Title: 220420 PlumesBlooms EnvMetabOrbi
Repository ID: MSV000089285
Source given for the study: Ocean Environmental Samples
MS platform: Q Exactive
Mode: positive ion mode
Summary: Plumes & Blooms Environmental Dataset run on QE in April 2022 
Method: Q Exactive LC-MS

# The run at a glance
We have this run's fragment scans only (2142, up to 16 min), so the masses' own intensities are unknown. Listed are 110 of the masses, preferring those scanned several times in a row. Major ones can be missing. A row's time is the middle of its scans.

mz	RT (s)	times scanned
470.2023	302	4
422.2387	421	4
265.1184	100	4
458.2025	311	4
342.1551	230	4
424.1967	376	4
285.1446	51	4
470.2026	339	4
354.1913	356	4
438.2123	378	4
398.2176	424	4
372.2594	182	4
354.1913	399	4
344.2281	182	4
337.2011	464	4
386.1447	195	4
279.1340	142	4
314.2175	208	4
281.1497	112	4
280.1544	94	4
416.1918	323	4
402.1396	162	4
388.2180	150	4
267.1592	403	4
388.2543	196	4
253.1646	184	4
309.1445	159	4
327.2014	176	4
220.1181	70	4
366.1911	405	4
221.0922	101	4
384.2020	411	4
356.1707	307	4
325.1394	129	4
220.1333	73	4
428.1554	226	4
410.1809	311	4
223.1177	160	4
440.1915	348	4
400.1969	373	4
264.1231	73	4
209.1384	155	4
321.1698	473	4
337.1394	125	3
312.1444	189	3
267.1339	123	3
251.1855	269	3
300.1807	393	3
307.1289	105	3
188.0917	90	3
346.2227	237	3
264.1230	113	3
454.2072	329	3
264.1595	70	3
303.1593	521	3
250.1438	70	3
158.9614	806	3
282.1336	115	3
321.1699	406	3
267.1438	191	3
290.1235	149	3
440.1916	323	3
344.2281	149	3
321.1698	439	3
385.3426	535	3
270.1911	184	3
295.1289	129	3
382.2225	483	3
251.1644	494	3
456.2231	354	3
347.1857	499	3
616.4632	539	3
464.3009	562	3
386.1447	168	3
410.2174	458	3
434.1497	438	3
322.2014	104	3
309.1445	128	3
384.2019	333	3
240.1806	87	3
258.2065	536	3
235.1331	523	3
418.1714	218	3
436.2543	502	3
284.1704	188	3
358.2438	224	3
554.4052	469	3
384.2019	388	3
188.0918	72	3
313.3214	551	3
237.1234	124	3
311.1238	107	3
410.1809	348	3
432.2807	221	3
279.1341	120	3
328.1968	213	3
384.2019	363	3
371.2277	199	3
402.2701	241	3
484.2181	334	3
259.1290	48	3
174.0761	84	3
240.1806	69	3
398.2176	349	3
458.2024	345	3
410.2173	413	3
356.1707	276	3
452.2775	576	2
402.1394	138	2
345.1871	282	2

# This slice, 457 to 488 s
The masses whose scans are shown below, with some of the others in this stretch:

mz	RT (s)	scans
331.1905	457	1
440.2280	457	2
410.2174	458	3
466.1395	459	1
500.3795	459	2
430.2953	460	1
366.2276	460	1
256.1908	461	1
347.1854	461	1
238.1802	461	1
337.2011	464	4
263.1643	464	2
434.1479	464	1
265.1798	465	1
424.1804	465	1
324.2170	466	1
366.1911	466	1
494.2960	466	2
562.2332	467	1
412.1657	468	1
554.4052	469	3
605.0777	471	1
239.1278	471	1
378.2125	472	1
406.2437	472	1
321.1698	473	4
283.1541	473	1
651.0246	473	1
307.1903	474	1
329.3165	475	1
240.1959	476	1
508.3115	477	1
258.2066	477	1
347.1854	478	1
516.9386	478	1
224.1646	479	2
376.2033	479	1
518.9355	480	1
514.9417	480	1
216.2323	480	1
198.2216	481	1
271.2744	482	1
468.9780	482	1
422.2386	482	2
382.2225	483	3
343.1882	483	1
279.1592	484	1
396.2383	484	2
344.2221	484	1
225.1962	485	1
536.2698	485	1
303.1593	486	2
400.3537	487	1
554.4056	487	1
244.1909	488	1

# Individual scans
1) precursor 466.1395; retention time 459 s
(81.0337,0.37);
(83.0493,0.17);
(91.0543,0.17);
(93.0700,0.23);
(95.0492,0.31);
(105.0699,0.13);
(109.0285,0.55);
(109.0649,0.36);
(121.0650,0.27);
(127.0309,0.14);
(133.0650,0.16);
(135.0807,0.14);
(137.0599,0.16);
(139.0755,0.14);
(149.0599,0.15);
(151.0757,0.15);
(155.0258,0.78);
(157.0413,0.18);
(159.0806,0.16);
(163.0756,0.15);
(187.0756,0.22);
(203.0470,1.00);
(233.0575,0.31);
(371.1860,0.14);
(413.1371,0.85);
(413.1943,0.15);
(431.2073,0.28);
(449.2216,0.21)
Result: By mass alone: 151.0757 C9H11O2+, 139.0755 C8H11O2+, 137.0599 C8H9O2+, 135.0807 C9H11O+, 121.0650 C8H9O+, 109.0649 C7H9O+, 109.0285 C6H5O2+, 105.0699 C8H9+, 95.0492 C6H7O+, 93.0700 C7H9+, 91.0543 C7H7+, 83.0493 C5H7O+, 81.0337 C5H5O+. Possible markers: 91.0543 (benzyl or tropylium).

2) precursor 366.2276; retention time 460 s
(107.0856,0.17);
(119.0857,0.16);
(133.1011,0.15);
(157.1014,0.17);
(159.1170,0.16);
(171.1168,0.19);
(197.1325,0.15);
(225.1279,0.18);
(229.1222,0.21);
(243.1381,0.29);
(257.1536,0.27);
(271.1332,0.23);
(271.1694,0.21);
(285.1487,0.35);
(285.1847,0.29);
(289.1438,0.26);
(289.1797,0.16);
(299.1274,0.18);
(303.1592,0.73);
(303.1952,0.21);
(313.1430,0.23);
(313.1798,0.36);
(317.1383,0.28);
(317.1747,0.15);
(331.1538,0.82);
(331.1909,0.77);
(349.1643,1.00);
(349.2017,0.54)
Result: C20H32NO5+; most likely C20H28O5 as [M+NH4]+. No structure assigned.
Fragment ions: 107.0856 = C8H11+; 119.0857 = C9H11+; 133.1011 = C10H13+; 157.1014 = C12H13+; 159.1170 = C12H15+; 171.1168 = C13H15+; 197.1325 = C15H17+; 257.1536 = C17H21O2+; 271.1332 = C17H19O3+; 271.1694 = C18H23O2+; 285.1487 = C18H21O3+; 285.1847 = C19H25O2+; 289.1438 = C17H21O4+; 289.1797 = C18H25O3+ (loss of C2H7NO2); 303.1592 = C18H23O4+; 303.1952 = C19H27O3+ (loss of CH5NO2); 313.1798 = C20H25O3+ (loss of 2 H2O + NH3); 317.1747 = C19H25O4+; 331.1909 = C20H27O4+ (loss of H2O + NH3); 349.2017 = C20H29O5+ (loss of NH3)

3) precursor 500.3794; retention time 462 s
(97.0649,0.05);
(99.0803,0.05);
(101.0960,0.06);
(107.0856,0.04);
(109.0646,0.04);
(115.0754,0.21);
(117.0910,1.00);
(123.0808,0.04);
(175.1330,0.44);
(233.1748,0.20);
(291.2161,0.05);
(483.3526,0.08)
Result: [M+NH4]+ of C24H50O9, probably PPG (8), CC(O)COC(C)COC(C)COC(C)COC(C)COC(C)COC(C)COC(C)CO. Likely class: Organooxygen compounds.
Fragment ions: 97.0649 = C6H9O+; 99.0803 = C6H11O+; 101.0960 = C6H13O+; 107.0856 = C8H11+; 109.0646 = C7H9O+; 115.0754 = C6H11O2+; 117.0910 = C6H13O2+; 123.0808 = C8H11O+; 175.1330 = C9H19O3+; 233.1748 = C12H25O4+; 483.3526 = C24H51O9+ (loss of NH3)
Candidates for C24H50O9 [M+NH4]+, with the chance of each: PPG (8), CC(O)COC(C)COC(C)COC(C)COC(C)COC(C)COC(C)COC(C)CO, p=74%; OCCCOCCCOCCCOCCCOCCCOCCCOCCCOCCCO, p=5%; CC(O)COC(C)COC(C)COC(C)COCC(C)OCC(C)OCC(C)OCC(C)O, p=4%; not listed, p=17%

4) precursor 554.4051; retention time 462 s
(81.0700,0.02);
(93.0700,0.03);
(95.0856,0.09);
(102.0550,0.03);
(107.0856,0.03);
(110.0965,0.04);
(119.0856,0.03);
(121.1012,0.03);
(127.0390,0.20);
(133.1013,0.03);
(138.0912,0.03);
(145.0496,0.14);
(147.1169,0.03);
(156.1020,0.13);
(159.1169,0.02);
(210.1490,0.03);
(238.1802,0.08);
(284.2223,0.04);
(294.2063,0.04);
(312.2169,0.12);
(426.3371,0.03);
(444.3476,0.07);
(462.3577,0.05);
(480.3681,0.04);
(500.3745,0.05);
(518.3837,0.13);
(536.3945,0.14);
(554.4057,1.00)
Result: Ion formula probably C31H56NO7+.
Fragment ions: 81.0700 = C6H9+; 93.0700 = C7H9+; 95.0856 = C7H11+; 102.0550 = C4H8NO2+; 107.0856 = C8H11+; 110.0965 = C7H12N+; 119.0856 = C9H11+; 121.1012 = C9H13+; 127.0390 = C6H7O3+; 133.1013 = C10H13+; 138.0912 = C8H12NO+; 145.0496 = C6H9O4+; 147.1169 = C11H15+; 156.1020 = C8H14NO2+; 159.1169 = C12H15+; 210.1490 = C12H20NO2+; 238.1802 = C14H24NO2+; 284.2223 = C16H30NO3+; 294.2063 = C17H28NO3+; 312.2169 = C17H30NO4+; 426.3371 = C28H44NO2+; 444.3476 = C28H46NO3+; 462.3577 = C28H48NO4+ (loss of C3H8O3); 480.3681 = C28H50NO5+ (loss of C3H6O2); 500.3745 = C31H50NO4+ (loss of 3 H2O); 518.3837 = C31H52NO5+ (loss of 2 H2O); 536.3945 = C31H54NO6+ (loss of H2O); 554.4057 = C31H56NO7+ (precursor)

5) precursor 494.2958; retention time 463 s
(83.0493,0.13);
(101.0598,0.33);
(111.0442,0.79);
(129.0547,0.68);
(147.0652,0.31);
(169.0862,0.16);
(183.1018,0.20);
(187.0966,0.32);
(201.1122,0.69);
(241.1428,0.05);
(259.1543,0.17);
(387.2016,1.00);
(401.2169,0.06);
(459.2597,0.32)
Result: C23H44NO10+; most likely C23H40O10 as [M+NH4]+. No structure assigned.
Fragment ions: 83.0493 = C5H7O+; 101.0598 = C5H9O2+; 111.0442 = C6H7O2+; 129.0547 = C6H9O3+; 147.0652 = C6H11O4+; 169.0862 = C9H13O3+; 183.1018 = C10H15O3+; 187.0966 = C9H15O4+; 201.1122 = C10H17O4+; 241.1428 = C13H21O4+; 259.1543 = C13H23O5+; 401.2169 = C20H33O8+; 459.2597 = C23H39O9+ (loss of H2O + NH3)

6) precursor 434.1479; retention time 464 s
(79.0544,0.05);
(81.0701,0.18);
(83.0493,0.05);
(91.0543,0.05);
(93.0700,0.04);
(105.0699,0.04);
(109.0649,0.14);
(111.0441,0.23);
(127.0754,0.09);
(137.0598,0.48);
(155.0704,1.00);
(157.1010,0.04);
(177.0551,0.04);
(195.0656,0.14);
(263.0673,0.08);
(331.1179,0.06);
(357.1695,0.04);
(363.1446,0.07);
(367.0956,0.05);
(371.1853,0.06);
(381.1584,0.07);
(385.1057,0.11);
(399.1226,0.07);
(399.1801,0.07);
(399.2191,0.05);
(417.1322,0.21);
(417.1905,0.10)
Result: [M+Na]+ of C25H21N3O3, probably Coelenteramide, O=C(Cc1ccc(O)cc1)Nc1ncc(-c2ccc(O)cc2)nc1Cc1ccccc1. This ion alone may not settle the call.
Fragment ions: 79.0544 = C6H7+ (*c1ccccc1); 81.0701 = C6H9+; 83.0493 = C5H7O+; 91.0543 = C7H7+ benzyl/tropylium; 93.0700 = C7H9+ (*Cc1ccccc1); 105.0699 = C8H9+; 109.0649 = C7H9O+ (*Cc1ccc(O)cc1); 111.0441 = C6H7O2+; 127.0754 = C7H11O2+; 137.0598 = C8H9O2+ (*C(=O)Cc1ccc(O)cc1); 155.0704 = C8H11O3+; 157.1010 = C12H13+; 177.0551 = C10H9O3+; 195.0656 = C11H10NNaO+•; 263.0673 = C15H12NaO3+

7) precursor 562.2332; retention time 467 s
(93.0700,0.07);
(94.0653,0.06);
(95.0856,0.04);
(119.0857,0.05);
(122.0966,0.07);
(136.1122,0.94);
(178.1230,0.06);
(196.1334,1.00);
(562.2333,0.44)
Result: Formula candidates: C21H40NO16+, score 0.36. By mass alone: 136.1122 C9H14N+, 122.0966 C8H12N+, 119.0857 C9H11+, 94.0653 C6H8N+, 93.0700 C7H9+.

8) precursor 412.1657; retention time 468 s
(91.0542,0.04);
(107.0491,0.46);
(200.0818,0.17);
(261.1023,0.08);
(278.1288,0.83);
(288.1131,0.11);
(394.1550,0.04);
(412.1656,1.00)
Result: Appears at about the same time as scan 6, and together they fit one molecule, C25H21N3O3, as [M+Na]+ there and [M+H]+ here. Level 2: Coelenteramide | C25H21N3O3 | [M+H]+ | O=C(Cc1ccc(O)cc1)Nc1ncc(-c2ccc(O)cc2)nc1Cc1ccccc1. Compound class: Benzenoids > Benzene and substituted derivatives.
Fragment ions: 91.0542 = C7H7+ benzyl/tropylium; 107.0491 = C7H7O+ hydroxybenzyl; 200.0818 = C11H10N3O+; 261.1023 = C17H13N2O+ (*c1ncc(-c2ccc(O)cc2)nc1Cc1ccccc1); 278.1288 = C17H16N3O+ (*Nc1ncc(-c2ccc(O)cc2)nc1Cc1ccccc1); 288.1131 = C18H14N3O+; 394.1550 = C25H20N3O2+ (loss of H2O); 412.1656 = C25H22N3O3+ (precursor)

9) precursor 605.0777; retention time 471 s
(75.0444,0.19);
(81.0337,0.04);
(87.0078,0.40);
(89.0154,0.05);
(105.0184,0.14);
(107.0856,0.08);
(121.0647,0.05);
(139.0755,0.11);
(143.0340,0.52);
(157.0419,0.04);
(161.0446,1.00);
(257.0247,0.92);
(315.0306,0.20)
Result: Formula candidates: C18H27N2O17P2+, score 0.76. The first would be C18H26N2O17P2 as [M+H]+. Assuming C18H27N2O17P2+: assigned product ions: 161.0446 C6H9O5+, 143.0340 C6H7O4+, 139.0755 C8H11O2+, 121.0647 C8H9O+, 107.0856 C8H11+, 105.0184 C3H5O4+, 87.0078 C3H3O3+, 81.0337 C5H5O+, 75.0444 C3H7O2+.

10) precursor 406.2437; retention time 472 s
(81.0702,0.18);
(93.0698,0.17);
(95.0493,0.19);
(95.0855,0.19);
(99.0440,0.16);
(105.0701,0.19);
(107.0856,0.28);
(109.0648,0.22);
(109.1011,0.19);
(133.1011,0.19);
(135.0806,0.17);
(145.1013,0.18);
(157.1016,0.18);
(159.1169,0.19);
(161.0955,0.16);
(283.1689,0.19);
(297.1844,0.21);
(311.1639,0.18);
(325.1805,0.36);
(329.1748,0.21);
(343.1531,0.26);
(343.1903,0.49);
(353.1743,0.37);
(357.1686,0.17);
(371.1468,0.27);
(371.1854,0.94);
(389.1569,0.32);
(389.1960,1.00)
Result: By mass alone: 159.1169 C12H15+, 157.1016 C12H13+, 145.1013 C11H13+, 135.0806 C9H11O+, 133.1011 C10H13+, 109.1011 C8H13+, 109.0648 C7H9O+, 107.0856 C8H11+, 105.0701 C8H9+, 99.0440 C5H7O2+, 95.0855 C7H11+, 95.0493 C6H7O+, 93.0698 C7H9+, 81.0702 C6H9+.

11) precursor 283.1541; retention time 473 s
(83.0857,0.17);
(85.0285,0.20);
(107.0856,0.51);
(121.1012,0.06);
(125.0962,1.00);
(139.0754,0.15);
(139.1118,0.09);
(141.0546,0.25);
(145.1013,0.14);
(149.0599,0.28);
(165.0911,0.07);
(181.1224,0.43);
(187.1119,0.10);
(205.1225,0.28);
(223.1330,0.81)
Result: C15H23O5+; most likely C15H22O5 as [M+H]+. No structure assigned.
Fragment ions: 83.0857 = C6H11+; 85.0285 = C4H5O2+; 107.0856 = C8H11+; 121.1012 = C9H13+; 125.0962 = C8H13O+; 139.0754 = C8H11O2+; 139.1118 = C9H15O+; 141.0546 = C7H9O3+; 145.1013 = C11H13+; 149.0599 = C9H9O2+; 165.0911 = C10H13O2+; 181.1224 = C11H17O2+; 187.1119 = C13H15O+; 205.1225 = C13H17O2+ (loss of C2H6O3); 223.1330 = C13H19O3+ (loss of C2H4O2)

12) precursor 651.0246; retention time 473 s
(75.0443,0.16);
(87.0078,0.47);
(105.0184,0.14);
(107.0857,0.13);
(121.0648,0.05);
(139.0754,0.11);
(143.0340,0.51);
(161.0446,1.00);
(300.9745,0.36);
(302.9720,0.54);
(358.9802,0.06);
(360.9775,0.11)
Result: By mass alone: 161.0446 C6H9O5+, 143.0340 C6H7O4+, 139.0754 C8H11O2+, 121.0648 C8H9O+, 107.0857 C8H11+, 105.0184 C3H5O4+, 87.0078 C3H3O3+, 75.0443 C3H7O2+.

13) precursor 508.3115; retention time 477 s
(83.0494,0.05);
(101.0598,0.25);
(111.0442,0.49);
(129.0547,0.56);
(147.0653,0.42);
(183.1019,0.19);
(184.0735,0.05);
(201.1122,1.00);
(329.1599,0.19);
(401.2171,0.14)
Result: [M+NH4]+ of C24H42O10, probably O=C(CCCCC(=O)OCCCCOC(=O)CCCCC(=O)OCCCCO)OCCCCO. Likely class: Carboxylic acids and derivatives.
Fragment ions: 83.0494 = C5H7O+; 101.0598 = C5H9O2+; 111.0442 = C6H7O2+; 129.0547 = C6H9O3+; 147.0653 = C6H11O4+; 183.1019 = C10H15O3+; 201.1122 = C10H17O4+ (*C(=O)CCCCC(=O)OCCCCO)
Candidates for C24H42O10 [M+NH4]+, with the chance of each: O=C(CCCCC(=O)OCCCCOC(=O)CCCCC(=O)OCCCCO)OCCCCO, p=77%; not listed, p=23%

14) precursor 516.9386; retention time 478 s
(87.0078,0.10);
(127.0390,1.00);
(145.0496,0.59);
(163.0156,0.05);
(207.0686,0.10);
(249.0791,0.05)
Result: By mass alone: 145.0496 C6H9O4+, 127.0390 C6H7O3+, 87.0078 C3H3O3+.

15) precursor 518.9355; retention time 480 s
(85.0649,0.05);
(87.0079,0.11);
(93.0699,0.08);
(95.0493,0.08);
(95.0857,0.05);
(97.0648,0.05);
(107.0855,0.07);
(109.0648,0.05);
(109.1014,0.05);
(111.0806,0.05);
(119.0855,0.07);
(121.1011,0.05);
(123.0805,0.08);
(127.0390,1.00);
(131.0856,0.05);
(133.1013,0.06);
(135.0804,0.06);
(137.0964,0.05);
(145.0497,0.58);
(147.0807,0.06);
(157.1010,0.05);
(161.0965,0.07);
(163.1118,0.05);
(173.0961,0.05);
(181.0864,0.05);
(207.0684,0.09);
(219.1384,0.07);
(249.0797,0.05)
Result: By mass alone: 145.0497 C6H9O4+, 135.0804 C9H11O+, 133.1013 C10H13+, 131.0856 C10H11+, 127.0390 C6H7O3+, 123.0805 C8H11O+, 121.1011 C9H13+, 119.0855 C9H11+, 109.1014 C8H13+, 109.0648 C7H9O+, 107.0855 C8H11+, 97.0648 C6H9O+, 95.0857 C7H11+, 95.0493 C6H7O+, 93.0699 C7H9+, 87.0079 C3H3O3+.

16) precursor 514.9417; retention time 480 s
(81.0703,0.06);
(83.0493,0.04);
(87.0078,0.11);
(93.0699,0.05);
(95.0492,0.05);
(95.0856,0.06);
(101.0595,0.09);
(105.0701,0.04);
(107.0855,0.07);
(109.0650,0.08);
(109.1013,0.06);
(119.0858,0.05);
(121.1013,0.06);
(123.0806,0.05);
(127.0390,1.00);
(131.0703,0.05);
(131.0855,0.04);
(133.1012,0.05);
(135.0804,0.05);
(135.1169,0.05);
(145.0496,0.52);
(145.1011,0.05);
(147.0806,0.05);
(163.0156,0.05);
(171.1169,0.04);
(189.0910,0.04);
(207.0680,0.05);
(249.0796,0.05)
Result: By mass alone: 145.0496 C6H9O4+, 135.0804 C9H11O+, 131.0703 C6H11O3+, 127.0390 C6H7O3+, 123.0806 C8H11O+, 121.1013 C9H13+, 109.1013 C8H13+, 109.0650 C7H9O+, 107.0855 C8H11+, 101.0595 C5H9O2+, 95.0856 C7H11+, 95.0492 C6H7O+, 87.0078 C3H3O3+, 81.0703 C6H9+.

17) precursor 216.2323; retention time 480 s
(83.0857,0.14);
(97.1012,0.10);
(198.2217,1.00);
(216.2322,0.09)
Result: A weak lead: SPB 13:0;O, C13H29NO, [M+H]+.
Fragment ions: 83.0857 = C6H11+; 97.1012 = C7H13+; 198.2217 = C13H28N+ (loss of H2O); 216.2322 = C13H30NO+ (precursor)

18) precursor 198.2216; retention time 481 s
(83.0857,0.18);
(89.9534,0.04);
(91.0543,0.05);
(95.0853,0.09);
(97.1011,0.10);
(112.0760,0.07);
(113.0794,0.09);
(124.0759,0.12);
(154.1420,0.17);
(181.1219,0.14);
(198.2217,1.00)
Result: Ion formula probably C13H28N+.

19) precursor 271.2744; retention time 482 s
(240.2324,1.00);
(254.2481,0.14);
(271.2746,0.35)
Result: Tentatively N-[3-(methylamino)propyl]dodecanamide, CCCCCCCCCCCC(=O)NCCCNC or a related isomer (C16H34N2O, [M+H]+).
Fragment ions: 240.2324 = C15H30NO+ (loss of CH5N); 254.2481 = C16H32NO+ (loss of NH3); 271.2746 = C16H35N2O+ (precursor)

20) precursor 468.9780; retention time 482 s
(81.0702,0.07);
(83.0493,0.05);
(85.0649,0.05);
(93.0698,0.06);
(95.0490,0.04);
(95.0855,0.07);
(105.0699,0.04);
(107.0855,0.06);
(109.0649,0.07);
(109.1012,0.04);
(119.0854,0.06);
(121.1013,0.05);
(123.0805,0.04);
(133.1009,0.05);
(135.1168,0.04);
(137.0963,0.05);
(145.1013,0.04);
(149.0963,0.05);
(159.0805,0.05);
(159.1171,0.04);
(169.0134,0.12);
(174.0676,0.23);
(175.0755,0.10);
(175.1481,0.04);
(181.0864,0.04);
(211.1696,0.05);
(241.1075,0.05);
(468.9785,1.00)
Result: By mass alone: 159.1171 C12H15+, 149.0963 C10H13O+, 145.1013 C11H13+, 137.0963 C9H13O+, 135.1168 C10H15+, 133.1009 C10H13+, 123.0805 C8H11O+, 121.1013 C9H13+, 119.0854 C9H11+, 109.1012 C8H13+, 109.0649 C7H9O+, 107.0855 C8H11+, 105.0699 C8H9+, 95.0855 C7H11+, 95.0490 C6H7O+, 93.0698 C7H9+, 85.0649 C5H9O+, 83.0493 C5H7O+, 81.0702 C6H9+.

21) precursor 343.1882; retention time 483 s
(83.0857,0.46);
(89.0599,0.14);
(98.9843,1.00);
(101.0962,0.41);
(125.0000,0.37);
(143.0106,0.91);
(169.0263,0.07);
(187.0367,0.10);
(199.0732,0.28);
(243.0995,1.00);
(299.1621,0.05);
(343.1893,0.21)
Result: Tentatively bis(2-butoxyethyl) 2-hydroxyethyl phosphate, CCCCOCCOP(=O)(OCCO)OCCOCCCC (C14H31O7P, [M+H]+). Likely class: Organic phosphoric acids and derivatives.
Fragment ions: 83.0857 = C6H11+; 89.0599 = C4H9O2+; 98.9843 = H4O4P+; 101.0962 = C6H13O+; 125.0000 = C2H6O4P+; 143.0106 = C2H8O5P+; 169.0263 = C4H10O5P+; 187.0367 = C4H12O6P+; 199.0732 = C6H16O5P+; 243.0995 = C8H20O6P+; 299.1621 = C12H28O6P+ (loss of C2H4O); 343.1893 = C14H32O7P+ (precursor)
Candidates for C14H31O7P [M+H]+, with the chance of each: bis(2-butoxyethyl) 2-hydroxyethyl phosphate, CCCCOCCOP(=O)(OCCO)OCCOCCCC, p=63%; CCCCOCCOCCOP(=O)(O)OCCOCCCC (in silico), p=5%; not listed, p=32%

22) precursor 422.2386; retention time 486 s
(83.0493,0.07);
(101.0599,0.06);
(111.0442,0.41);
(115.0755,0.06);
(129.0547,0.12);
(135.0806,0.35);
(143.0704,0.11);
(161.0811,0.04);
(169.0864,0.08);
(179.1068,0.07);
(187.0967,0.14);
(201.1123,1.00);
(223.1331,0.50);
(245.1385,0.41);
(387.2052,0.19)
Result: C19H36NO9+; most likely C19H32O9 as [M+NH4]+. No structure assigned. A better scan would help confirm this.
Fragment ions: 83.0493 = C5H7O+; 101.0599 = C5H9O2+; 111.0442 = C6H7O2+; 115.0755 = C6H11O2+; 129.0547 = C6H9O3+; 135.0806 = C9H11O+; 143.0704 = C7H11O3+; 161.0811 = C7H13O4+; 169.0864 = C9H13O3+; 179.1068 = C11H15O2+; 187.0967 = C9H15O4+; 201.1123 = C10H17O4+; 223.1331 = C13H19O3+; 245.1385 = C12H21O5+

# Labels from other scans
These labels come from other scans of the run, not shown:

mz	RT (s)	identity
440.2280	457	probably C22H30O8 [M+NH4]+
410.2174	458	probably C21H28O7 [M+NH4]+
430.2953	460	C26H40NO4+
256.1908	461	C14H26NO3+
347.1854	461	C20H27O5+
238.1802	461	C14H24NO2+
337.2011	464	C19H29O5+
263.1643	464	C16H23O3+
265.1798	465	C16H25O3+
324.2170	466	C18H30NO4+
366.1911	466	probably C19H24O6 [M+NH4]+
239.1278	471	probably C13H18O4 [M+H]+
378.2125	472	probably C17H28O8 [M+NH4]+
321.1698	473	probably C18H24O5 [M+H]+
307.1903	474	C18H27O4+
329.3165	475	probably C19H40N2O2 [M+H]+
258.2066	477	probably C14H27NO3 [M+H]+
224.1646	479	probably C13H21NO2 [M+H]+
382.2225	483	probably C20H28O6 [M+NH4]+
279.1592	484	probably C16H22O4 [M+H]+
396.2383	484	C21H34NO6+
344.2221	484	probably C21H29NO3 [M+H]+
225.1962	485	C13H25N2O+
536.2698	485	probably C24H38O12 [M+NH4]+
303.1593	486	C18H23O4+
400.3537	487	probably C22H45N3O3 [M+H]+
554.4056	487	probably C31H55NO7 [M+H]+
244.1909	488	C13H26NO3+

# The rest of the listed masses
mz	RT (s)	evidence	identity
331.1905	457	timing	probably [M+H-H2O]+ of the molecule that gives 366.2276 (C20H28O5)
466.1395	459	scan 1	unknown
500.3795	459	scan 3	likely PPG (8), C24H50O9 [M+NH4]+, usually a lab contaminant
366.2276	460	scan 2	probably C20H28O5 [M+NH4]+
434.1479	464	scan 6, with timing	probably [M+Na]+ of the molecule that gives 412.1657 (putatively Coelenteramide)
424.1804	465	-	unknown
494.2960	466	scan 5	probably C23H40O10 [M+NH4]+
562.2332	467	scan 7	unknown
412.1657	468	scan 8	putatively Coelenteramide, C25H21N3O3 [M+H]+
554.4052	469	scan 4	tentatively C31H56NO7+
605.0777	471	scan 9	unknown
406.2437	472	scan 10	unknown
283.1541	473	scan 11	probably C15H22O5 [M+H]+
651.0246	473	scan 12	unknown
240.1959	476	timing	probably [M+H-H2O]+ of the molecule that gives 258.2066 (C14H27NO3)
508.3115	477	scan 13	likely O=C(CCCCC(=O)OCCCCOC(=O)CCCCC(=O)OCCCCO)OCCCCO, C24H42O10 [M+NH4]+, usually a lab contaminant
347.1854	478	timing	probably [M+H-H2O]+ of the molecule that gives 382.2225 (C20H28O6)
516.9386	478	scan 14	unknown
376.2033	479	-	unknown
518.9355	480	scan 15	unknown
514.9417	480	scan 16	unknown
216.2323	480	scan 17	tentatively SPB 13:0;O, C13H29NO [M+H]+
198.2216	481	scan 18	tentatively C13H28N+
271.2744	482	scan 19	tentatively N-[3-(methylamino)propyl]dodecanamide or an isomer, C16H34N2O [M+H]+, usually a lab contaminant
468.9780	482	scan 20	unknown
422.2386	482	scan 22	probably C19H32O9 [M+NH4]+
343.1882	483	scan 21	tentatively bis(2-butoxyethyl) 2-hydroxyethyl phosphate, C14H31O7P [M+H]+, usually a lab contaminant

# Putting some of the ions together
- At 460 s, 2 masses probably come from one molecule, C20H28O5: 366.2276 [M+NH4]+ and 331.1905 [M+H-H2O]+.
- At 468 s, 2 masses probably come from one molecule, putatively Coelenteramide (C25H21N3O3): 412.1657 [M+H]+ and 434.1479 [M+Na]+.
- At 477 s, 2 masses probably come from one molecule, C14H27NO3: 258.2066 [M+H]+ and 240.1959 [M+H-H2O]+.
- At 483 s, 2 masses probably come from one molecule, C20H28O6: 382.2225 [M+NH4]+ and 347.1854 [M+H-H2O]+.